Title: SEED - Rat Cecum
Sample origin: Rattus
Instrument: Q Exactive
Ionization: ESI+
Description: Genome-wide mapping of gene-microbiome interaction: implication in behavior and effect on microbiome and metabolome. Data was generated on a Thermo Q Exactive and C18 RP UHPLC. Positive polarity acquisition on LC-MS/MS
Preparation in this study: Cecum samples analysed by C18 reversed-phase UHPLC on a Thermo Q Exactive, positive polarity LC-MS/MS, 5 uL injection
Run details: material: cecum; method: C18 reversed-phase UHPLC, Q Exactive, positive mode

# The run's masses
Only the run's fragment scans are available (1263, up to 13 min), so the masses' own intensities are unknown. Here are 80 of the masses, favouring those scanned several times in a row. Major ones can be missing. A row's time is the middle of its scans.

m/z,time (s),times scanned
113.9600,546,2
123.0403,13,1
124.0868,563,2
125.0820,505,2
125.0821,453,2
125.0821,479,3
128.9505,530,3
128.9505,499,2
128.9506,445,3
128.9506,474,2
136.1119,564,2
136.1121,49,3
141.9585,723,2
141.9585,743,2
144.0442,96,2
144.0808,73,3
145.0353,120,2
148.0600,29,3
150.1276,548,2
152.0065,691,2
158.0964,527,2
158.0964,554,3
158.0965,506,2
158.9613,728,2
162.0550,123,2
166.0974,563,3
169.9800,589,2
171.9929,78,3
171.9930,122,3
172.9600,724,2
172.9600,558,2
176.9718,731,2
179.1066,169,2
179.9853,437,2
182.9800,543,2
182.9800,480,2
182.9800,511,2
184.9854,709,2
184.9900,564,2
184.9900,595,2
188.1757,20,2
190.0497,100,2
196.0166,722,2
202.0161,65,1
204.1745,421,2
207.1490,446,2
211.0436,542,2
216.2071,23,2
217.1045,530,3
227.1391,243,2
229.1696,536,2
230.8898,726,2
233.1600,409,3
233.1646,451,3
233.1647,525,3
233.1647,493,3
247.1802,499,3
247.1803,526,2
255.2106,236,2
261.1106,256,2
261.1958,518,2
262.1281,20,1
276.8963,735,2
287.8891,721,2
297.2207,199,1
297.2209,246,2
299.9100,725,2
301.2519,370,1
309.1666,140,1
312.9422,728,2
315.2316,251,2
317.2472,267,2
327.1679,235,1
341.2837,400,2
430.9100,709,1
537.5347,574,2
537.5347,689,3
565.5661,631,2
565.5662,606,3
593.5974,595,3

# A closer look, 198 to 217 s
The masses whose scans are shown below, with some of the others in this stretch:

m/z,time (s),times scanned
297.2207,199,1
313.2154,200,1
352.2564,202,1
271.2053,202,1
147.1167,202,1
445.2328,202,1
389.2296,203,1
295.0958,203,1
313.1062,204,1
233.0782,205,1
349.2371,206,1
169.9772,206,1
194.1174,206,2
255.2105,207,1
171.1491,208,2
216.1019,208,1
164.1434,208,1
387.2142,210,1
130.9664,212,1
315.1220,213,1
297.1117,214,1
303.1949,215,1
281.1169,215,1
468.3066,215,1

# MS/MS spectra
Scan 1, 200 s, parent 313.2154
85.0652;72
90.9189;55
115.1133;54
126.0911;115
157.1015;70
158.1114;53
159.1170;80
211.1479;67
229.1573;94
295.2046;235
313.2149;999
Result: C21H29O2+; most likely C21H28O2 as [M+H]+. No structure assigned.
Chance of each structure: dydrogesterone, CC(=O)C1CCC2C3C=CC4=CC(=O)CCC4(C)C3CCC12C as [M+H]+ (49%); Tibolone, C#CC1(O)CCC2C3C(C)CC4=C(CCC(=O)C4)C3CCC21C as [M+H]+ (4%); 6beta-hydroxyprogesterone, CC(=O)C1CCC2C3CC(O)C4=CC(=O)CCC4(C)C3CCC12C as [M+H-H2O]+ (3%); not listed (44%)
Fragment ions: 313.2149: C21H29O2+ precursor; 295.2046: C21H27O+; 211.1479: C16H19+; 159.1170: C12H15+; 157.1015: C12H13+; 85.0652: C5H9O+

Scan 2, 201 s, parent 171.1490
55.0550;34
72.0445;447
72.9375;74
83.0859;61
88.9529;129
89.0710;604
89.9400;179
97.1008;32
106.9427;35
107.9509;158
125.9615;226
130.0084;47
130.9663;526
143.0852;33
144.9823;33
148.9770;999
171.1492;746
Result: Ion formula probably C9H19N2O+.

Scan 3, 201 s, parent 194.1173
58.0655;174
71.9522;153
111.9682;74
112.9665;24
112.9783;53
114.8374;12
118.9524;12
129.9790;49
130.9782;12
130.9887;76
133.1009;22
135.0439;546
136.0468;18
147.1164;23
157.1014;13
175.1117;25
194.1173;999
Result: C11H16NO2+; most likely C11H16NO2 as [M]+. No structure assigned.
Chance of each structure for C11H16NO2 [M]+: (4-carboxyphenyl)methyl-trimethylazanium, C[N+](C)(C)Cc1ccc(C(=O)O)cc1 (48%); (3-carboxyphenyl)methyl-trimethylazanium, C[N+](C)(C)Cc1cccc(C(=O)O)c1 (3%); not listed (49%)
Fragment ions: 194.1173: C11H16NO2+ precursor; 135.0439: C8H7O2+; 58.0655: C3H8N+

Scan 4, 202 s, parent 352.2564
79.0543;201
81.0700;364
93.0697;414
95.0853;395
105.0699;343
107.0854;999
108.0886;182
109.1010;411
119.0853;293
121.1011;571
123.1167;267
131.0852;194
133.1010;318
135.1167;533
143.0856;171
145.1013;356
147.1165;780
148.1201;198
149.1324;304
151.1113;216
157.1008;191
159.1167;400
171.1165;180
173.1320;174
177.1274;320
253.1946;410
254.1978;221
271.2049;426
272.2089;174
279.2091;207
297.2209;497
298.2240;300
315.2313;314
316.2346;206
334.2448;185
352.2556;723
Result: Precursor loses H2O to 334.2448, 2 H2O to 316.2346, 3 H2O to 298.2240. By mass alone: 151.1113 C10H15O+, 149.1324 C11H17+, 147.1165 C11H15+, 145.1013 C11H13+, 143.0856 C11H11+, 135.1167 C10H15+, 133.1010 C10H13+, 131.0852 C10H11+, 123.1167 C9H15+, 121.1011 C9H13+, 119.0853 C9H11+, 109.1010 C8H13+, 107.0854 C8H11+, 105.0699 C8H9+, 95.0853 C7H11+, 93.0697 C7H9+, 81.0700 C6H9+, 79.0543 C6H7+.

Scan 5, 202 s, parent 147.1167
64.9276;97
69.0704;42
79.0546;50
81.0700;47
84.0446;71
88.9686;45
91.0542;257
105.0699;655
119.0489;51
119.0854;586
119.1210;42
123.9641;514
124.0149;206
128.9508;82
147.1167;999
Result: Ion formula probably C11H15+.
Fragment ions: 147.1167: C11H15+ precursor; 119.0854: C9H11+; 105.0699: C8H9+; 91.0542: C7H7+; 81.0700: C6H9+; 79.0546: C6H7+; 69.0704: C5H9+

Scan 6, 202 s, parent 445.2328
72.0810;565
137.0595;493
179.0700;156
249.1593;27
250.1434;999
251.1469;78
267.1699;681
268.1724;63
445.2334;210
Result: Tentatively JBIR-94, COc1cc(CCC(=O)NCCCCNC(=O)CCc2ccc(O)c(OC)c2)ccc1O (C24H32N2O6, [M+H]+).
Chance of each structure for C24H32N2O6 [M+H]+: JBIR-94, COc1cc(CCC(=O)NCCCCNC(=O)CCc2ccc(O)c(OC)c2)ccc1O (70%); not listed (30%)
Fragment ions: 445.2334: C24H33N2O6+ precursor; 267.1699: C14H23N2O3+; 250.1434: C14H20NO3+; 179.0700: C10H11O3+; 137.0595: C8H9O2+; 72.0810: C4H10N+

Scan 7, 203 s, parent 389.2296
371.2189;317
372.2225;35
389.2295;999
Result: Tentatively Arbaprostil, CCCCCC(C)(O)C=CC1C(O)CC(=O)C1CC=CCCCC(=O)O (C21H34O5, [M+Na]+).
Chance of each structure for C21H34O5 [M+Na]+: Arbaprostil, CCCCCC(C)(O)C=CC1C(O)CC(=O)C1CC=CCCCC(=O)O (65%); Prostaglandin E2 methyl ester, CCCCCC(O)C=CC1C(O)CC(=O)C1CC=CCCCC(=O)OC (4%); CCCCCC(O)C=CC1C(CCCCCCC(=O)O)=C(C=O)CC1O (3%); not listed (28%)
Fragment ions: 389.2295: C21H34NaO5+ precursor; 371.2189: C21H32NaO4+

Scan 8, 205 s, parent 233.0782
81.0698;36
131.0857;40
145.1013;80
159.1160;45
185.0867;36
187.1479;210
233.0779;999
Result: C11H14NaO4+; most likely C11H14O4 as [M+Na]+. No structure assigned.

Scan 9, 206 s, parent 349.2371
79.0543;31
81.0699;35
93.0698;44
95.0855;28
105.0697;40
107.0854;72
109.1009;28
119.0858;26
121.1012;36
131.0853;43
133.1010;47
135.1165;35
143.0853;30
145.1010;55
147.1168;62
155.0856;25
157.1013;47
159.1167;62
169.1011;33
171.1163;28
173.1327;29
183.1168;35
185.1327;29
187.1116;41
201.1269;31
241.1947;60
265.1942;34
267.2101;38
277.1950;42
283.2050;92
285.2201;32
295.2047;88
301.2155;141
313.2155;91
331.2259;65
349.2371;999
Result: Tentatively Alfadolone, CC12CC(=O)C3C(CCC4CC(O)CCC43C)C1CCC2C(=O)CO (C21H32O4, [M+H]+).
Chance of each structure for C21H32O4 [M+H]+: Alfadolone, CC12CC(=O)C3C(CCC4CC(O)CCC43C)C1CCC2C(=O)CO (61%); CC(=O)C1(O)CCC2C3CCC4CC(O)CCC4(C)C3C(=O)CC21C (7%); CC12CCCCC1CCC1C2C2CC3(C(O)O2)C(C(=O)CO)CCC13 (5%); CC12CCC(O)CC1CCC1C2C(=O)CC2(C)C1CCC(=O)C2(C)O (4%); not listed (23%)
Fragment ions: 349.2371: C21H33O4+ precursor; 331.2259: C21H31O3+; 313.2155: C21H29O2+; 301.2155: C20H29O2+; 295.2047: C21H27O+; 285.2201: C20H29O+; 283.2050: C20H27O+; 277.1950: C21H25+; 267.2101: C20H27+; 265.1942: C20H25+; 241.1947: C18H25+; 201.1269: C14H17O+; 187.1116: C13H15O+; 185.1327: C14H17+; 183.1168: C14H15+; 173.1327: C13H17+; 171.1163: C13H15+; 169.1011: C13H13+; 159.1167: C12H15+; 157.1013: C12H13+; 155.0856: C12H11+; 147.1168: C11H15+; 145.1010: C11H13+; 143.0853: C11H11+; 135.1165: C10H15+; 133.1010: C10H13+; 131.0853: C10H11+; 121.1012: C9H13+; 119.0858: C9H11+; 109.1009: C8H13+; 107.0854: C8H11+; 105.0697: C8H9+; 95.0855: C7H11+; 93.0698: C7H9+; 81.0699: C6H9+; 79.0543: C6H7+

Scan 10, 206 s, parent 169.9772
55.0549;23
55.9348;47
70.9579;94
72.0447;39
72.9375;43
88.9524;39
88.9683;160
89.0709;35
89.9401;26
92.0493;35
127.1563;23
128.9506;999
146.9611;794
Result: Reads as inorganic or metal-containing ion.

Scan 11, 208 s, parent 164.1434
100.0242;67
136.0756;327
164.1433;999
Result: Composition C11H18N+; not identified further. A better scan would help confirm this.

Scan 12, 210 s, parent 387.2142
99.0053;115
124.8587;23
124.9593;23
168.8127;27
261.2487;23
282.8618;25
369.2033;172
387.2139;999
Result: Ion formula probably C21H32NaO5+.
Fragment ions: 387.2139: C21H32NaO5+ precursor; 369.2033: C21H30NaO4+; 99.0053: C2H4NaO3+

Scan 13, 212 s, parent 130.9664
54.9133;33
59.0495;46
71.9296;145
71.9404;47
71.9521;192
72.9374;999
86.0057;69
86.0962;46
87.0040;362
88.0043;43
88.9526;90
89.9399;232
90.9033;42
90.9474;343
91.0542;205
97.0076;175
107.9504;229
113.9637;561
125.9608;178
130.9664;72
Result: Reads as inorganic or metal-containing ion.

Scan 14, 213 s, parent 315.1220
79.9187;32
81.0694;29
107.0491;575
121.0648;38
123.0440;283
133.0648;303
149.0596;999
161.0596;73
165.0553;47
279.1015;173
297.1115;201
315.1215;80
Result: C18H19O5+; most likely C18H18O5 as [M+H]+. No structure assigned. Likely class: Furanoid lignans.
Chance of each structure for C18H18O5 [M+H]+: 4-Hydroxyenterolactone, O=C1OCC(Cc2cccc(O)c2)C1Cc1ccc(O)c(O)c1 (23%); 4'-Hydroxyenterolactone, O=C1OCC(Cc2ccc(O)c(O)c2)C1Cc1cccc(O)c1 (20%); 5-Hydroxyenterolactone, O=C1OCC(Cc2cccc(O)c2)C1Cc1cc(O)cc(O)c1 (6%); 2'-Hydroxyenterolactone, O=C1OCC(Cc2cccc(O)c2O)C1Cc1cccc(O)c1 (5%); not listed (46%)
Fragment ions: 315.1215: C18H19O5+ precursor; 297.1115: C18H17O4+; 279.1015: C18H15O3+; 165.0553: C9H9O3+; 161.0596: C10H9O2+; 149.0596: C9H9O2+; 133.0648: C9H9O+; 123.0440: C7H7O2+; 107.0491: C7H7O+

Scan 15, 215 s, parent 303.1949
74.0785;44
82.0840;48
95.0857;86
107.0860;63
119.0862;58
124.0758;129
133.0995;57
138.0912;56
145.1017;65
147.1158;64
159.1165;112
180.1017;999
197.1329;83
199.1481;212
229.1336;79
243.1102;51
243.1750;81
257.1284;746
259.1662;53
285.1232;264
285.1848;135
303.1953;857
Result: Ion formula probably C19H27O3+. A better scan would help confirm this. Some main peaks are unassigned, so the spectrum may be mixed.

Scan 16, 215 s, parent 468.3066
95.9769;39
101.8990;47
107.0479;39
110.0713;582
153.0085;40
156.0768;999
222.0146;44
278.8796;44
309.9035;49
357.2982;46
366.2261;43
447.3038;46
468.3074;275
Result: Ion formula probably C24H42N3O6+.
Fragment ions: 468.3074: C24H42N3O6+ precursor; 366.2261: C20H32NO5+; 156.0768: C6H10N3O2+; 110.0713: C5H8N3+

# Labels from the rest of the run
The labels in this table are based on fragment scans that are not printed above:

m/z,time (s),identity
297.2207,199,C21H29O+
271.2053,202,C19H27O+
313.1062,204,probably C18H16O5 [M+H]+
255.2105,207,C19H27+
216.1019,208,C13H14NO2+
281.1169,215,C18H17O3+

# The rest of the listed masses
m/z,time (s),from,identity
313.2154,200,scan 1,probably C21H28O2 [M+H]+
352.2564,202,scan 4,no label
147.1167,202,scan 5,tentatively C11H15+
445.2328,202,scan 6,"tentatively JBIR-94, C24H32N2O6 [M+H]+"
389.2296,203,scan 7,"tentatively Arbaprostil, C21H34O5 [M+Na]+"
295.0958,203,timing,probably [M+H-H2O]+ of the molecule that gives 313.1062 (C18H16O5)
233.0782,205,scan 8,probably C11H14O4 [M+Na]+
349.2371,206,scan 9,"tentatively Alfadolone, C21H32O4 [M+H]+"
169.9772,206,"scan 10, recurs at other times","probably an inorganic or metal-containing ion (perhaps background, or a peak's tail)"
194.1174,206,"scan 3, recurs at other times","probably C11H16NO2 [M]+ (perhaps background, or a peak's tail)"
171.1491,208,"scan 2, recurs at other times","tentatively C9H19N2O+ (perhaps background, or a peak's tail)"
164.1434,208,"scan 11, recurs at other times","probably C11H18N+ (perhaps background, or a peak's tail)"
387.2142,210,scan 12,tentatively C21H32NaO5+
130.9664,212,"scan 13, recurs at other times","probably an inorganic or metal-containing ion (perhaps background, or a peak's tail)"
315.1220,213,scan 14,probably C18H18O5 [M+H]+
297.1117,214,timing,probably [M+H-H2O]+ of the molecule that gives 315.1220 (C18H18O5)
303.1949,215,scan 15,tentatively C19H27O3+ (the spectrum may be mixed)
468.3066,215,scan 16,tentatively C24H42N3O6+

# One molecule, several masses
- At 204 s, 2 masses probably come from one molecule, C18H16O5: 313.1062 [M+H]+ and 295.0958 [M+H-H2O]+.
- At 213 s, 2 masses probably come from one molecule, C18H18O5: 315.1220 [M+H]+ and 297.1117 [M+H-H2O]+.